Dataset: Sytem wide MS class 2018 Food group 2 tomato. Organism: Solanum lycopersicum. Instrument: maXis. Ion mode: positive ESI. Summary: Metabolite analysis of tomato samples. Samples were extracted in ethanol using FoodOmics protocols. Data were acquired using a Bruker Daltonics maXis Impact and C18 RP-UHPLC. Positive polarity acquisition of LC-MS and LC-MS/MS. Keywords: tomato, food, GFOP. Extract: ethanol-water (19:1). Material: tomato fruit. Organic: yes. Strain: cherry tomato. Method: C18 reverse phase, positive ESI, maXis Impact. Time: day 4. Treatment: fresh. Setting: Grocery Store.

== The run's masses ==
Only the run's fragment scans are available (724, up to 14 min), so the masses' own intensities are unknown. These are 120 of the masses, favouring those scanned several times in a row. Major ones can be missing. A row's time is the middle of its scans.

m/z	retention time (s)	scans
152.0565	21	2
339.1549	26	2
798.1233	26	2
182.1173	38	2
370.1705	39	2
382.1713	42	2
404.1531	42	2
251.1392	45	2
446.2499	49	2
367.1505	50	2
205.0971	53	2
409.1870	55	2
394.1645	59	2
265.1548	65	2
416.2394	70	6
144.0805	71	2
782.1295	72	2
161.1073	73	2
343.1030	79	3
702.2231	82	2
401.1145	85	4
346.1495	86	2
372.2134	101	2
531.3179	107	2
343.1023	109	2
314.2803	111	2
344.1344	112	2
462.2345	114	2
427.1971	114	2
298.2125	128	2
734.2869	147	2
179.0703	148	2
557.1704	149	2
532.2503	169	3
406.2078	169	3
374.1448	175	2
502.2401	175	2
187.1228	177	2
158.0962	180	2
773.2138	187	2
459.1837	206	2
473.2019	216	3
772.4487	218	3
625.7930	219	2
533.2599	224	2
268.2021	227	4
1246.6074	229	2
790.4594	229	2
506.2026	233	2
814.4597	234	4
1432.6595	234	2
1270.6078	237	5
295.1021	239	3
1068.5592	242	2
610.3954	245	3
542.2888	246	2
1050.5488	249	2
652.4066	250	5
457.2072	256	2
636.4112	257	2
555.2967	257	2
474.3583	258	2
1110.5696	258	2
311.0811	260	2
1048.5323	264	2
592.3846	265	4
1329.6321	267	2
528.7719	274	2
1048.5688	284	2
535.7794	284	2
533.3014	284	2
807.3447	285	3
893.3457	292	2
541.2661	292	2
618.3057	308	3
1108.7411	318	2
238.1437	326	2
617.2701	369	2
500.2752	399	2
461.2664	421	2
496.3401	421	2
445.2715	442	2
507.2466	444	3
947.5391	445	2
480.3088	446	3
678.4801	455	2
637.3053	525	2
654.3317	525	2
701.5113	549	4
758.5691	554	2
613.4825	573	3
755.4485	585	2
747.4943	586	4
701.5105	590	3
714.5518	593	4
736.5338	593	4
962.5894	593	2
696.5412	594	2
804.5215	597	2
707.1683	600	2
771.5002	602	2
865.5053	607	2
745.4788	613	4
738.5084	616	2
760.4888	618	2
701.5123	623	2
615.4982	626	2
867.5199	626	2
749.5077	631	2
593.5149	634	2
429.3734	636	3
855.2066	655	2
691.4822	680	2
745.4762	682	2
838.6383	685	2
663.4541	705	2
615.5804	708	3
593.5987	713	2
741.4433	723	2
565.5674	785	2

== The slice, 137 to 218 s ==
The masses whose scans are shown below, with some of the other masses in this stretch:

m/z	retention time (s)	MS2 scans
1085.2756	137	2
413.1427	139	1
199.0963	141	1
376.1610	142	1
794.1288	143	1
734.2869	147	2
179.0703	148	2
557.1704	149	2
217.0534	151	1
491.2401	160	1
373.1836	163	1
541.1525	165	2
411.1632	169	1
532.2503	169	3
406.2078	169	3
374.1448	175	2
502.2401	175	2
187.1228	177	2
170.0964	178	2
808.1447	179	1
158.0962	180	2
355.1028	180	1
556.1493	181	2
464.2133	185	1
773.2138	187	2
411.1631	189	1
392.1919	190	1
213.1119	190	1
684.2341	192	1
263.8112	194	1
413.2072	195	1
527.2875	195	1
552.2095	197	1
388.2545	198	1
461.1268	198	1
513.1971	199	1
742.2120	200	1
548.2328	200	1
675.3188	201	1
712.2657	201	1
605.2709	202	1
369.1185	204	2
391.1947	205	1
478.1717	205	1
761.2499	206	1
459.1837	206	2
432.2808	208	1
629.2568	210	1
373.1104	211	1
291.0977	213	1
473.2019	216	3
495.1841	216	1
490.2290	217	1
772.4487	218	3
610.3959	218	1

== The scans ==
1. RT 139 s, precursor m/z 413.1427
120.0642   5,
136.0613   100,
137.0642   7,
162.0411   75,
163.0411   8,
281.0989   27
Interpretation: Putatively N6-Threonylcarbamoyladenosine (C15H20N6O8, [M+H]+): CC(O)C(NC(=O)Nc1ncnc2c1ncn2C1OC(CO)C(O)C1O)C(=O)O.
Annotated peaks:
- 281.0989 C10H13N6O4+ from *n1cnc2c(NC(=O)NC(C(=O)O)C(C)O)ncnc21
- 162.0411 C6H4N5O+

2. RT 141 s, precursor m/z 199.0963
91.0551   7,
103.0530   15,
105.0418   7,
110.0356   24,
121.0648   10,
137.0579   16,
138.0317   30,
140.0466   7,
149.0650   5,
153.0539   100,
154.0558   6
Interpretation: Ion C10H15O4+, likely [M+H]+ of C10H14O4; structure open. (p = 0.96). Likely class: Phenols.
Annotated peaks:
- 153.0539 C8H9O3+ (C2H6O lost)
- 138.0317 C7H6O3+•
- 121.0648 C8H9O+ (C2H6O3 lost)
- 110.0356 C6H6O2+•
- 91.0551 C7H7+

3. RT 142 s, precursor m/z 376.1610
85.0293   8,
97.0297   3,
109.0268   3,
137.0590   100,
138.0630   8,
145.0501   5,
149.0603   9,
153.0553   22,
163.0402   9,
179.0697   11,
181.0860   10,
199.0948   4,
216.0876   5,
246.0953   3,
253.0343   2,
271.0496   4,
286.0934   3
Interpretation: Ion C16H26NO9+, likely [M+NH4]+ of C16H22O9; structure open. (p = 0.96).
Annotated peaks:
- 181.0860 C10H13O3+
- 179.0697 C10H11O3+
- 153.0553 C8H9O3+
- 149.0603 C9H9O2+
- 145.0501 C6H9O4+
- 137.0590 C8H9O2+
- 85.0293 C4H5O2+

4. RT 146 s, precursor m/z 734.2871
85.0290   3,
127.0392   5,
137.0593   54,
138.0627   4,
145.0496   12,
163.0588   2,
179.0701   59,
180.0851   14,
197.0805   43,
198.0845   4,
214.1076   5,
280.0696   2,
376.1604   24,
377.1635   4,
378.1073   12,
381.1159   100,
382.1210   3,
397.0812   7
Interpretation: Appears at about the same time as scan 3, and the two masses fit one molecule, C16H22O9, as [M+NH4]+ there and [2M+NH4]+ here. The ion is then C32H48NO18+.
Annotated peaks:
- 397.0812 C10H21O16+
- 381.1159 C28H15NO+•
- 376.1604 C16H26NO9+
- 214.1076 C10H16NO4+
- 197.0805 C10H13O4+
- 179.0701 C10H11O3+
- 145.0496 C6H9O4+
- 137.0593 C8H9O2+
- 127.0392 C6H7O3+

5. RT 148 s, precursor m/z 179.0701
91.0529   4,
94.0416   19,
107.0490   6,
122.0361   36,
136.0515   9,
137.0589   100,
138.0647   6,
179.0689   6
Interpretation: The ion is C10H11O3+. (p = 1.00).
Annotated peaks:
- 179.0689 C10H11O3+ precursor
- 137.0589 C8H9O2+ (C2H2O lost)
- 122.0361 C7H6O2+•
- 107.0490 C7H7O+ (C3H4O2 lost)
- 94.0416 C6H6O+•

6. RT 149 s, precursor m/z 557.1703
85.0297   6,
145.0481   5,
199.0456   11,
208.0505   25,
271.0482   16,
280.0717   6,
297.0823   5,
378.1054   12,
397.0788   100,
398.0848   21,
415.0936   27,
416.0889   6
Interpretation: Candidate ion formulas, none certain: C26H29N4O8S+, score 0.08.

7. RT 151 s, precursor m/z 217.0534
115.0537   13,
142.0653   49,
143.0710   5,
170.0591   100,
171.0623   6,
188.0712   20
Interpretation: Fragments with one fitting formula: 142.0653 C10H8N+, 115.0537 C9H7+. Candidate ion formulas, none certain: C10H9N4S+, score 0.26.

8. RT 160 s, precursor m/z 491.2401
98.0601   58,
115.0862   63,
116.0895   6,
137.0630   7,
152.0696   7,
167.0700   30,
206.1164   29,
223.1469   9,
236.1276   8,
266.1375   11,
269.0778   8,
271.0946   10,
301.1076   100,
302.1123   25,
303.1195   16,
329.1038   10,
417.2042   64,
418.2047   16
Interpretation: Fragments with one fitting formula: 115.0862 C5H11N2O+, 98.0601 C5H8NO+.

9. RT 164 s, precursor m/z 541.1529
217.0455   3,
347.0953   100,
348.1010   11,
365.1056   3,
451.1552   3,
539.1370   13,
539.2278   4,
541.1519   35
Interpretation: Ion C22H30NaO14+, likely [M+Na]+ of C22H30O14; structure open. (p = 0.98).
Annotated peaks:
- 541.1519 C22H30NaO14+ precursor
- 347.0953 C12H20NaO10+

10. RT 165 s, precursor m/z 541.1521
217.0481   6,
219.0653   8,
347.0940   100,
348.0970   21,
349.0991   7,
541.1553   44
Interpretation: Tentative composition C22H30NaO14+. (p = 0.78).
Annotated peaks:
- 541.1553 C22H30NaO14+ precursor
- 347.0940 C12H20NaO10+
- 219.0653 C12H11O4+
Ranked candidates for C22H30O14 [M+Na]+:
- 6% 6'-O-beta-D-Glucosylgentiopicroside, C=CC1C2=CCOC(=O)C2=COC1OC1OC(COC2OC(CO)C(O)C(O)C2O)C(O)C(O)C1O
- 5% 4'-O-Glucopyranosylgentiopicroside, C=CC1C2=CCOC(=O)C2=COC1OC1OC(CO)C(OC2OC(CO)C(O)C(O)C2O)C(O)C1O
- 89% something else

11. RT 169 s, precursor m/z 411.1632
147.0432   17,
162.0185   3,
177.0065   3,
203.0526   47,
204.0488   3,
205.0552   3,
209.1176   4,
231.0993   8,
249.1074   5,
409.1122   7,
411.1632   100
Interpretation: Ion C18H28NaO9+, likely [M+Na]+ of C18H28O9; structure open. (p = 0.94).
Annotated peaks:
- 411.1632 C18H28NaO9+ precursor
- 231.0993 C12H16NaO3+
- 209.1176 C12H17O3+
- 203.0526 C6H12NaO6+
- 147.0432 C9H7O2+
Ranked candidates for C18H28O9 [M+Na]+:
- 10% beta-Glucopyranosyl-11-hydroxyjasmonic acid, CC(C=CCC1C(=O)CCC1CC(=O)O)OC1OC(CO)C(O)C(O)C1O
- 8% CC=CC(CC1C(=O)CCC1CC(=O)O)OC1OC(CO)C(O)C(O)C1O
- 82% something else

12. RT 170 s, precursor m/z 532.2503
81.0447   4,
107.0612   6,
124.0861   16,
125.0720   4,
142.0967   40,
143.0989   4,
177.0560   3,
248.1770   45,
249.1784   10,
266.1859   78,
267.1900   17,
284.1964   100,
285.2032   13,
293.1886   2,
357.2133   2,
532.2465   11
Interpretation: Tentative composition C23H38N3O11+. (p = 0.60).
Annotated peaks:
- 532.2465 C23H38N3O11+ precursor
- 284.1964 C14H26N3O3+
- 266.1859 C14H24N3O2+
- 248.1770 C16H24O2+•
- 142.0967 C6H12N3O+
- 124.0861 C6H10N3+
- 107.0612 C6H7N2+

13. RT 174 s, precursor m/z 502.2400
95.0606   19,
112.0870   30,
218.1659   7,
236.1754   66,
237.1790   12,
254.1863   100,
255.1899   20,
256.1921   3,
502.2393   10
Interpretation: Tentative composition C22H36N3O10+. (p = 0.50).
Annotated peaks:
- 502.2393 C22H36N3O10+ precursor
- 254.1863 C13H24N3O2+
- 236.1754 C13H22N3O+
- 218.1659 C13H20N3+
- 112.0870 C5H10N3+
- 95.0606 C5H7N2+

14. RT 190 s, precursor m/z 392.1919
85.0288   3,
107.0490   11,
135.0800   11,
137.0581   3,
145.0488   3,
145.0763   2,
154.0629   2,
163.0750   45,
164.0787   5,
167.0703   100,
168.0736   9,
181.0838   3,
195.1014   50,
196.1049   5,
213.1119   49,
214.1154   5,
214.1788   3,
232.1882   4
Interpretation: Tentatively Dihydrosyringin, COc1cc(CCCO)cc(OC)c1OC1OC(CO)C(O)C(O)C1O or a related isomer (C17H26O9, [M+NH4]+). (p = 0.60).
Annotated peaks:
- 213.1119 C11H17O4+
- 195.1014 C11H15O3+
- 167.0703 C9H11O3+
- 163.0750 C10H11O2+
- 135.0800 C9H11O+
- 107.0490 C7H7O+

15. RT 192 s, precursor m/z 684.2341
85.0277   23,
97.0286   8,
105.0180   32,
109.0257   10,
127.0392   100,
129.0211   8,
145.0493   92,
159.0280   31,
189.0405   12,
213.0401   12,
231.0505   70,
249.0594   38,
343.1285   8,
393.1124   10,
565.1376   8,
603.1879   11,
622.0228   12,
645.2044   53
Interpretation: Ion C27H42NO19+, likely [M+NH4]+ of C27H38O19; structure open. (p = 0.84).
Annotated peaks:
- 565.1376 C22H29O17+
- 249.0594 C9H13O8+
- 231.0505 C9H11O7+
- 213.0401 C9H9O6+
- 159.0280 C6H7O5+
- 145.0493 C6H9O4+
- 127.0392 C6H7O3+
- 105.0180 C3H5O4+
- 97.0286 C5H5O2+
- 85.0277 C4H5O2+

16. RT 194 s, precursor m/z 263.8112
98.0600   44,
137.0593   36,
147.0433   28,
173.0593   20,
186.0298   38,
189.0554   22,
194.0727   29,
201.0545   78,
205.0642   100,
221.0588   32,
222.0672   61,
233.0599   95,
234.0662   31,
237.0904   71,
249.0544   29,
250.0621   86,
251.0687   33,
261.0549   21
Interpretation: No annotation.

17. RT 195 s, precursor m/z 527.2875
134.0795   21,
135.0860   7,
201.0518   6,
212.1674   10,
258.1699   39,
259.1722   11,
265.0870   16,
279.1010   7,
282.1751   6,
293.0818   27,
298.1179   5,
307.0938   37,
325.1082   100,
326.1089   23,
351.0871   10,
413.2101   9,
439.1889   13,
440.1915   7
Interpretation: Tentative composition C28H39N4O6+. (p = 0.57).
Annotated peaks:
- 325.1082 C19H17O5+
- 307.0938 C17H13N3O3+•
- 298.1179 C16H16N3O3+
- 293.0818 C18H13O4+
- 279.1010 C18H15O3+
- 258.1699 C13H24NO4+
Ranked candidates for C28H38N4O6 [M+H]+:
- 19% COc1cc(C2Oc3c(OC)cc(C=CC(=O)NCCCCN)cc3C2C(=O)NCCCCN)ccc1O (in silico)
- 81% something else

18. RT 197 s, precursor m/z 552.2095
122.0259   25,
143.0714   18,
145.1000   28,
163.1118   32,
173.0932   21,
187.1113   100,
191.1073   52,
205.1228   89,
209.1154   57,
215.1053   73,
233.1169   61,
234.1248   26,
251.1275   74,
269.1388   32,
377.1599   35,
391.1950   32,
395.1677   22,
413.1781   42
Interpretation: Ion C23H38NO12S+, likely [M+H]+ of C23H37NO12S; structure open. (p = 0.71).
Annotated peaks:
- 377.1599 C20H25O7+
- 269.1388 C14H21O5+
- 251.1275 C14H19O4+
- 234.1248 C14H18O3+•
- 233.1169 C14H17O3+
- 205.1228 C13H17O2+
- 191.1073 C12H15O2+
- 187.1113 C13H15O+
- 163.1118 C11H15O+

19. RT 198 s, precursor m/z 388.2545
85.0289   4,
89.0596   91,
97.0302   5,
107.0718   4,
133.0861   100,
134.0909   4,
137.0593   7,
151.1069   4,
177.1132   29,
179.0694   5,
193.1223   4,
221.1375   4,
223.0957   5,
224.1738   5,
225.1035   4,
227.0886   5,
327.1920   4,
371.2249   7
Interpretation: Fragments with one fitting formula: 133.0861 C6H13O3+, 89.0596 C4H9O2+. Possible markers: 133.0861 (polyethylene glycol unit), 89.0596 (polyethylene glycol unit).

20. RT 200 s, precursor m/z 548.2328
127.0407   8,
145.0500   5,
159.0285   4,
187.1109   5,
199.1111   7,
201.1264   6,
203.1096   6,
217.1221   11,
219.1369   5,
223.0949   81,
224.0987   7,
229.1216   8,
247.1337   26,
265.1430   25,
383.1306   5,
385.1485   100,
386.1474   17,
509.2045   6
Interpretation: Tentative composition C24H38NO13+. (p = 0.53).
Annotated peaks:
- 385.1485 C18H25O9+
- 265.1430 C15H21O4+
- 247.1337 C15H19O3+
- 229.1216 C15H17O2+
- 219.1369 C14H19O2+
- 217.1221 C14H17O2+
- 201.1264 C14H17O+
- 199.1111 C14H15O+
- 187.1109 C13H15O+
- 159.0285 C6H7O5+
- 145.0500 C6H9O4+

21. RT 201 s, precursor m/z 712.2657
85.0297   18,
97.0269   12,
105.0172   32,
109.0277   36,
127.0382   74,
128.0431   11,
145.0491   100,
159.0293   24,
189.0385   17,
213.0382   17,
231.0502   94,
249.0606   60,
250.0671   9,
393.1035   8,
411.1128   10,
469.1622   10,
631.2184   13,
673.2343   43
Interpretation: Ion C29H46NO19+, likely [M+NH4]+ of C29H42O19; structure open. (p = 0.77).
Annotated peaks:
- 411.1128 C15H23O13+
- 393.1035 C15H21O12+
- 249.0606 C9H13O8+
- 231.0502 C9H11O7+
- 189.0385 C7H9O6+
- 159.0293 C6H7O5+
- 145.0491 C6H9O4+
- 127.0382 C6H7O3+
- 109.0277 C6H5O2+
- 105.0172 C3H5O4+

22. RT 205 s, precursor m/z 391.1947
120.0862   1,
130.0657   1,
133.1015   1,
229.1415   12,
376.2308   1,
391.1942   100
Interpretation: Mass differences fit C6H10O5 to 229.1415. Fragments with one fitting formula: 133.1015 C10H13+, 130.0657 C9H8N+.

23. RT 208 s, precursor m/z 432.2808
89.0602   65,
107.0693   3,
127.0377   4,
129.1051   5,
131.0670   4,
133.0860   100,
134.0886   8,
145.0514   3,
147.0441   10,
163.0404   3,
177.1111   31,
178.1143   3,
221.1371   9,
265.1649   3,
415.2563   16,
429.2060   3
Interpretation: Likely Nonaethylene glycol, OCCOCCOCCOCCOCCOCCOCCOCCOCCO (C18H38O10, [M+NH4]+). (p = 0.86). Likely class: Organooxygen compounds.
Annotated peaks:
- 177.1111 C8H17O4+ from *CCOCCOCCOCCO
- 147.0441 C9H7O2+
- 133.0860 C6H13O3+ from *CCOCCOCCO
- 89.0602 C4H9O2+ from *CCOCCO
Ranked candidates for C18H38O10 [M+NH4]+:
- 86% Nonaethylene glycol, OCCOCCOCCOCCOCCOCCOCCOCCOCCO
- 14% something else

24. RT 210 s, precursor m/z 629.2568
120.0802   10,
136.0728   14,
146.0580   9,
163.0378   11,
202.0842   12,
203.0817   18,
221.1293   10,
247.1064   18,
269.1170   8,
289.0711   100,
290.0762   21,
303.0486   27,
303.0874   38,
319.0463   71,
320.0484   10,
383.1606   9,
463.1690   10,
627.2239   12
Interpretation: Fragments with one fitting formula: 120.0802 C8H10N+.

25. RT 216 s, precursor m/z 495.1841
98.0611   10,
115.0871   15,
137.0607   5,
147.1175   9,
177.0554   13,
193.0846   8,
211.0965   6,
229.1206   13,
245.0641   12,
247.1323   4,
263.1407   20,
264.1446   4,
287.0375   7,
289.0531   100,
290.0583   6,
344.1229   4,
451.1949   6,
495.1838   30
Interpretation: Ion C22H32NaO11+, likely [M+Na]+ of C22H32O11; structure open. (p = 0.90).
Annotated peaks:
- 495.1838 C22H32NaO11+ precursor
- 451.1949 C21H32NaO9+ (CO2 lost)
- 289.0531 C9H14NaO9+
- 287.0375 C9H12NaO9+
- 263.1407 C17H20NaO+
- 247.1323 C15H19O3+
- 229.1206 C13H18NaO2+
- 211.0965 C11H15O4+
- 177.0554 C10H9O3+
- 147.1175 C11H15+

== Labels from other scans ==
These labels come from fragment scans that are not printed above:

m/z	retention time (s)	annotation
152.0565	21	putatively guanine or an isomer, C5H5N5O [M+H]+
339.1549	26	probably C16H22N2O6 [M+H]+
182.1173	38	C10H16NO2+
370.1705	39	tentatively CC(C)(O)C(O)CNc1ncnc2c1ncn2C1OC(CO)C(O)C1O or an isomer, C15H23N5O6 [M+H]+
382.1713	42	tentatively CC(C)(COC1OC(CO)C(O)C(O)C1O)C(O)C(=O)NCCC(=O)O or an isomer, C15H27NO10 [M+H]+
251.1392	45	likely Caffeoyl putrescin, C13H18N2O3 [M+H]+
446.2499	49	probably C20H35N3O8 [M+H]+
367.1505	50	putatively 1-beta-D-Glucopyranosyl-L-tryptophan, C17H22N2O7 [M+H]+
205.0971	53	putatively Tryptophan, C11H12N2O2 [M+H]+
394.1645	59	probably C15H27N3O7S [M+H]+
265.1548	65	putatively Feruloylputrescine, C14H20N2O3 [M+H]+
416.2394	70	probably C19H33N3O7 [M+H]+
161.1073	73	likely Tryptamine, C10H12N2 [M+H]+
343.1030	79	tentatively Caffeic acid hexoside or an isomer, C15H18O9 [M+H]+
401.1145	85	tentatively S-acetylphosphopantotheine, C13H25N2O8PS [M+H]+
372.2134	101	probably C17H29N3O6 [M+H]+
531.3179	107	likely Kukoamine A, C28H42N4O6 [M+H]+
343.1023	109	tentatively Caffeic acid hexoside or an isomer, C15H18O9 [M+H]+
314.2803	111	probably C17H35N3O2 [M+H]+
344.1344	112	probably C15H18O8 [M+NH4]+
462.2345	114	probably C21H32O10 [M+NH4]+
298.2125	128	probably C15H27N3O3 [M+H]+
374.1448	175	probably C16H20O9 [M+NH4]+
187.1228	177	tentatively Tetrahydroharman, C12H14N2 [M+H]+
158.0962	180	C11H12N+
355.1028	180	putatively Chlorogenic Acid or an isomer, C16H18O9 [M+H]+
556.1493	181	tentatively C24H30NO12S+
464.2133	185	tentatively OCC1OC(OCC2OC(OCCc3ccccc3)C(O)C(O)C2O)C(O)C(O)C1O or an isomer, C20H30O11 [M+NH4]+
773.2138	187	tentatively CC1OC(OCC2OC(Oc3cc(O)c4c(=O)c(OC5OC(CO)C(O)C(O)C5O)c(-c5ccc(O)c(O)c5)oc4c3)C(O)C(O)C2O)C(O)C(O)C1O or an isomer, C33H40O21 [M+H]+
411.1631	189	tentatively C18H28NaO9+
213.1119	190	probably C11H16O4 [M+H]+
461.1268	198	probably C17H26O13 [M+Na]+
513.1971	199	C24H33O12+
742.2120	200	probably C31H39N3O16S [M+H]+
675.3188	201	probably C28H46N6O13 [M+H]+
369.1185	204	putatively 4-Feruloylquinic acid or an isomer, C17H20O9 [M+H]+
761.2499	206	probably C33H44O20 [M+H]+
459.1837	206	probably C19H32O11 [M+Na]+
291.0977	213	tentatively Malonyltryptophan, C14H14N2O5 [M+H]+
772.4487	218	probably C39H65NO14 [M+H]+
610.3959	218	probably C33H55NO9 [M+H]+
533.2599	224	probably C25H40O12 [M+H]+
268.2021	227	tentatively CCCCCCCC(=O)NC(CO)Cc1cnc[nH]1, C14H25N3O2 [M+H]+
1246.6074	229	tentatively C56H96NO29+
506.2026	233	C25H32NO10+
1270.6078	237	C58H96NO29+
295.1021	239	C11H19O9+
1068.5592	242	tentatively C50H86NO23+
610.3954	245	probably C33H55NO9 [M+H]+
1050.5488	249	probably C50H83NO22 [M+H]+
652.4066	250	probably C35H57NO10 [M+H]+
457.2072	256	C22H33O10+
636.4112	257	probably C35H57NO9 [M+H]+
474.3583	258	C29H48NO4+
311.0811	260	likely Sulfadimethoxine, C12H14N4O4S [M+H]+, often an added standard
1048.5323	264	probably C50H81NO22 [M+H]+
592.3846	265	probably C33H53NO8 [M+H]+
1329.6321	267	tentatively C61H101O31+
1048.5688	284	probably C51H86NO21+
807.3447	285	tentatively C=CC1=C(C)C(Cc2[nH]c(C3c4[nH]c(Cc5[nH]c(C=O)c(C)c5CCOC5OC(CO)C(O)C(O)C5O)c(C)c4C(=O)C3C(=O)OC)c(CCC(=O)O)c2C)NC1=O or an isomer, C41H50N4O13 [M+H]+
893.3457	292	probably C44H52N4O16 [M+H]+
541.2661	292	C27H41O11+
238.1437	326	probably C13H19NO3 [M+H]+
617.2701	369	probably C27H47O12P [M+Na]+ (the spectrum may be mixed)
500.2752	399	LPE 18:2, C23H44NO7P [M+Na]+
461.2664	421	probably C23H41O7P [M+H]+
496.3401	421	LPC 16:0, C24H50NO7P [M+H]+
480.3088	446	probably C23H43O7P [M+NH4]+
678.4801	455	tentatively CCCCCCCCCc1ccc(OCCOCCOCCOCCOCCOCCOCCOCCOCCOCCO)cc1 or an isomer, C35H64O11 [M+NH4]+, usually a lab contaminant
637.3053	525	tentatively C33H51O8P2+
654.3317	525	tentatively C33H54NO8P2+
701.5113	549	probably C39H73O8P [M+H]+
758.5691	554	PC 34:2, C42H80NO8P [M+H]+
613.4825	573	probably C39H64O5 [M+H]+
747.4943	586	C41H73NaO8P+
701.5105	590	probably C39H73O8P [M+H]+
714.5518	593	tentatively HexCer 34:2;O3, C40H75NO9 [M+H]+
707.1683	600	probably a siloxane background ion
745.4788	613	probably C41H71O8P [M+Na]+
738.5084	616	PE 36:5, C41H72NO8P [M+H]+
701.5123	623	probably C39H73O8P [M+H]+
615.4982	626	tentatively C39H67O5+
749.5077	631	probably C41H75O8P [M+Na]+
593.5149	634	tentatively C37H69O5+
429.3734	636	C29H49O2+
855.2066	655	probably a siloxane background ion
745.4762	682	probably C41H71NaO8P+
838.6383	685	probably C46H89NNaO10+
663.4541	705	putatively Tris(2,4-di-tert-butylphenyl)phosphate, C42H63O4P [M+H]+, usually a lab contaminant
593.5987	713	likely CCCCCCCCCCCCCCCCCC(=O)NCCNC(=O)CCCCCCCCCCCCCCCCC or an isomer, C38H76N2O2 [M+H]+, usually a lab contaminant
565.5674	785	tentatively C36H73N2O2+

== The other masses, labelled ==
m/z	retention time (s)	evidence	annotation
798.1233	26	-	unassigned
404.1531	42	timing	probably [M+Na]+ of the molecule that gives 382.1713 (C15H27NO10)
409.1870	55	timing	probably [2M+H]+ of the molecule that gives 205.0971 (putatively Tryptophan)
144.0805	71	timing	probably [M+H-NH3]+ of the molecule that gives 161.1073 (likely Tryptamine)
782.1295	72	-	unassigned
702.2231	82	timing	probably [2M+NH4]+ of the molecule that gives 343.1030 (tentatively Caffeic acid hexoside or an isomer)
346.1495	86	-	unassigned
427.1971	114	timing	probably [M+H-H2O]+ of the molecule that gives 462.2345 (C21H32O10)
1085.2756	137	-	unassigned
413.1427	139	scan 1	putatively N6-Threonylcarbamoyladenosine, C15H20N6O8 [M+H]+
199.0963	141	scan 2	probably C10H14O4 [M+H]+
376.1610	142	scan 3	probably C16H22O9 [M+NH4]+
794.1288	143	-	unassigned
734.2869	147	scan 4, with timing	probably [2M+NH4]+ of the molecule that gives 376.1610 (C16H22O9)
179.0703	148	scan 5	C10H11O3+
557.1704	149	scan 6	unassigned
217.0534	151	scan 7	unassigned
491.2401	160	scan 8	unassigned
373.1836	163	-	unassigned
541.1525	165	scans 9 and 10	probably C22H30O14 [M+Na]+
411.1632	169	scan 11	probably C18H28O9 [M+Na]+
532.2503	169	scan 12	tentatively C23H38N3O11+
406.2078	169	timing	probably [M+NH4]+ of the molecule that gives 411.1632 (C18H28O9)
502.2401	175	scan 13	tentatively C22H36N3O10+
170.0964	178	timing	probably [M+H-NH3]+ of the molecule that gives 187.1228 (tentatively Tetrahydroharman)
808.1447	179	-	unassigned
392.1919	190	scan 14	tentatively Dihydrosyringin or an isomer, C17H26O9 [M+NH4]+
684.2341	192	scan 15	probably C27H38O19 [M+NH4]+
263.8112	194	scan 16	unassigned
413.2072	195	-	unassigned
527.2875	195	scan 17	tentatively C28H39N4O6+
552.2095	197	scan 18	probably C23H37NO12S [M+H]+
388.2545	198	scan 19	unassigned
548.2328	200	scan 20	tentatively C24H38NO13+
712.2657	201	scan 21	probably C29H42O19 [M+NH4]+
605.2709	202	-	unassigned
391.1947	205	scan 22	unassigned
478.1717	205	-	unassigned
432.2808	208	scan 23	likely Nonaethylene glycol, C18H38O10 [M+NH4]+, usually a lab contaminant
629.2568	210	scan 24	unassigned
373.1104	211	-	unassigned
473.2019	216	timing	probably [M+H]+ of the molecule that gives 495.1841 (C22H32O11)
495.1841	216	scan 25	probably C22H32O11 [M+Na]+
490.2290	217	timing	probably [M+NH4]+ of the molecule that gives 495.1841 (C22H32O11)
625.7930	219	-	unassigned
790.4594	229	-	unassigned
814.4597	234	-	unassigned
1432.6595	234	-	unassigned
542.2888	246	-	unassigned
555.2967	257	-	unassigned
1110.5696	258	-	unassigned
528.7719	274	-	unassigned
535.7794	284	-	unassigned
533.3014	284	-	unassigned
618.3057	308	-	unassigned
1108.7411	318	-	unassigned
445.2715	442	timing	probably [M+H-H2O]+ of the molecule that gives 480.3088 (C23H43O7P)
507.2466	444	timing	probably [M+2Na-H]+ of the molecule that gives 480.3088 (C23H43O7P)
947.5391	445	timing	probably [2M+Na]+ of the molecule that gives 480.3088 (C23H43O7P)
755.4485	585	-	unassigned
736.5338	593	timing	probably [M+Na]+ of the molecule that gives 714.5518 (tentatively HexCer 34:2;O3)
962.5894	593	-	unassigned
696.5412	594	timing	probably [M+H-H2O]+ of the molecule that gives 714.5518 (tentatively HexCer 34:2;O3)
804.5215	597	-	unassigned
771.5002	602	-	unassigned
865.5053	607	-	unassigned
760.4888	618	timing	probably [M+Na]+ of the molecule that gives 738.5084 (PE 36:5)
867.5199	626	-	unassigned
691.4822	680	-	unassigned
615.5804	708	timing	probably [M+Na]+ of the molecule that gives 593.5987 (C38H76N2O2), usually a lab contaminant
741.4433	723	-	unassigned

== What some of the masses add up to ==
- At 42 s, 2 masses probably come from one molecule, tentatively CC(C)(COC1OC(CO)C(O)C(O)C1O)C(O)C(=O)NCCC(=O)O or an isomer (C15H27NO10): 382.1713 [M+H]+ and 404.1531 [M+Na]+.
- At 53 s, 2 masses probably come from one molecule, putatively Tryptophan (C11H12N2O2): 205.0971 [M+H]+ and 409.1870 [2M+H]+.
- At 73 s, 2 masses probably come from one molecule, likely Tryptamine (C10H12N2): 161.1073 [M+H]+ and 144.0805 [M+H-NH3]+.
- At 79 s, 2 masses probably come from one molecule, tentatively Caffeic acid hexoside or an isomer (C15H18O9): 343.1030 [M+H]+ and 702.2231 [2M+NH4]+.
- At 114 s, 2 masses probably come from one molecule, C21H32O10: 462.2345 [M+NH4]+ and 427.1971 [M+H-H2O]+.
- At 142 s, 2 masses probably come from one molecule, C16H22O9: 376.1610 [M+NH4]+ and 734.2869 [2M+NH4]+.
- At 169 s, 2 masses probably come from one molecule, C18H28O9: 411.1632 [M+Na]+ and 406.2078 [M+NH4]+.
- At 177 s, 2 masses probably come from one molecule, tentatively Tetrahydroharman (C12H14N2): 187.1228 [M+H]+ and 170.0964 [M+H-NH3]+.
- At 216 s, 3 masses probably come from one molecule, C22H32O11: 495.1841 [M+Na]+, 473.2019 [M+H]+ and 490.2290 [M+NH4]+.
- At 446 s, 4 masses probably come from one molecule, C23H43O7P: 480.3088 [M+NH4]+, 445.2715 [M+H-H2O]+, 507.2466 [M+2Na-H]+ and 947.5391 [2M+Na]+.
- At 593 s, 3 masses probably come from one molecule, tentatively HexCer 34:2;O3 (C40H75NO9): 714.5518 [M+H]+, 736.5338 [M+Na]+ and 696.5412 [M+H-H2O]+.
- At 616 s, 2 masses probably come from one molecule, PE 36:5 (C41H72NO8P): 738.5084 [M+H]+ and 760.4888 [M+Na]+.
- At 713 s, 2 masses probably come from one molecule, likely CCCCCCCCCCCCCCCCCC(=O)NCCNC(=O)CCCCCCCCCCCCCCCCC or an isomer (C38H76N2O2), usually a lab contaminant: 593.5987 [M+H]+ and 615.5804 [M+Na]+.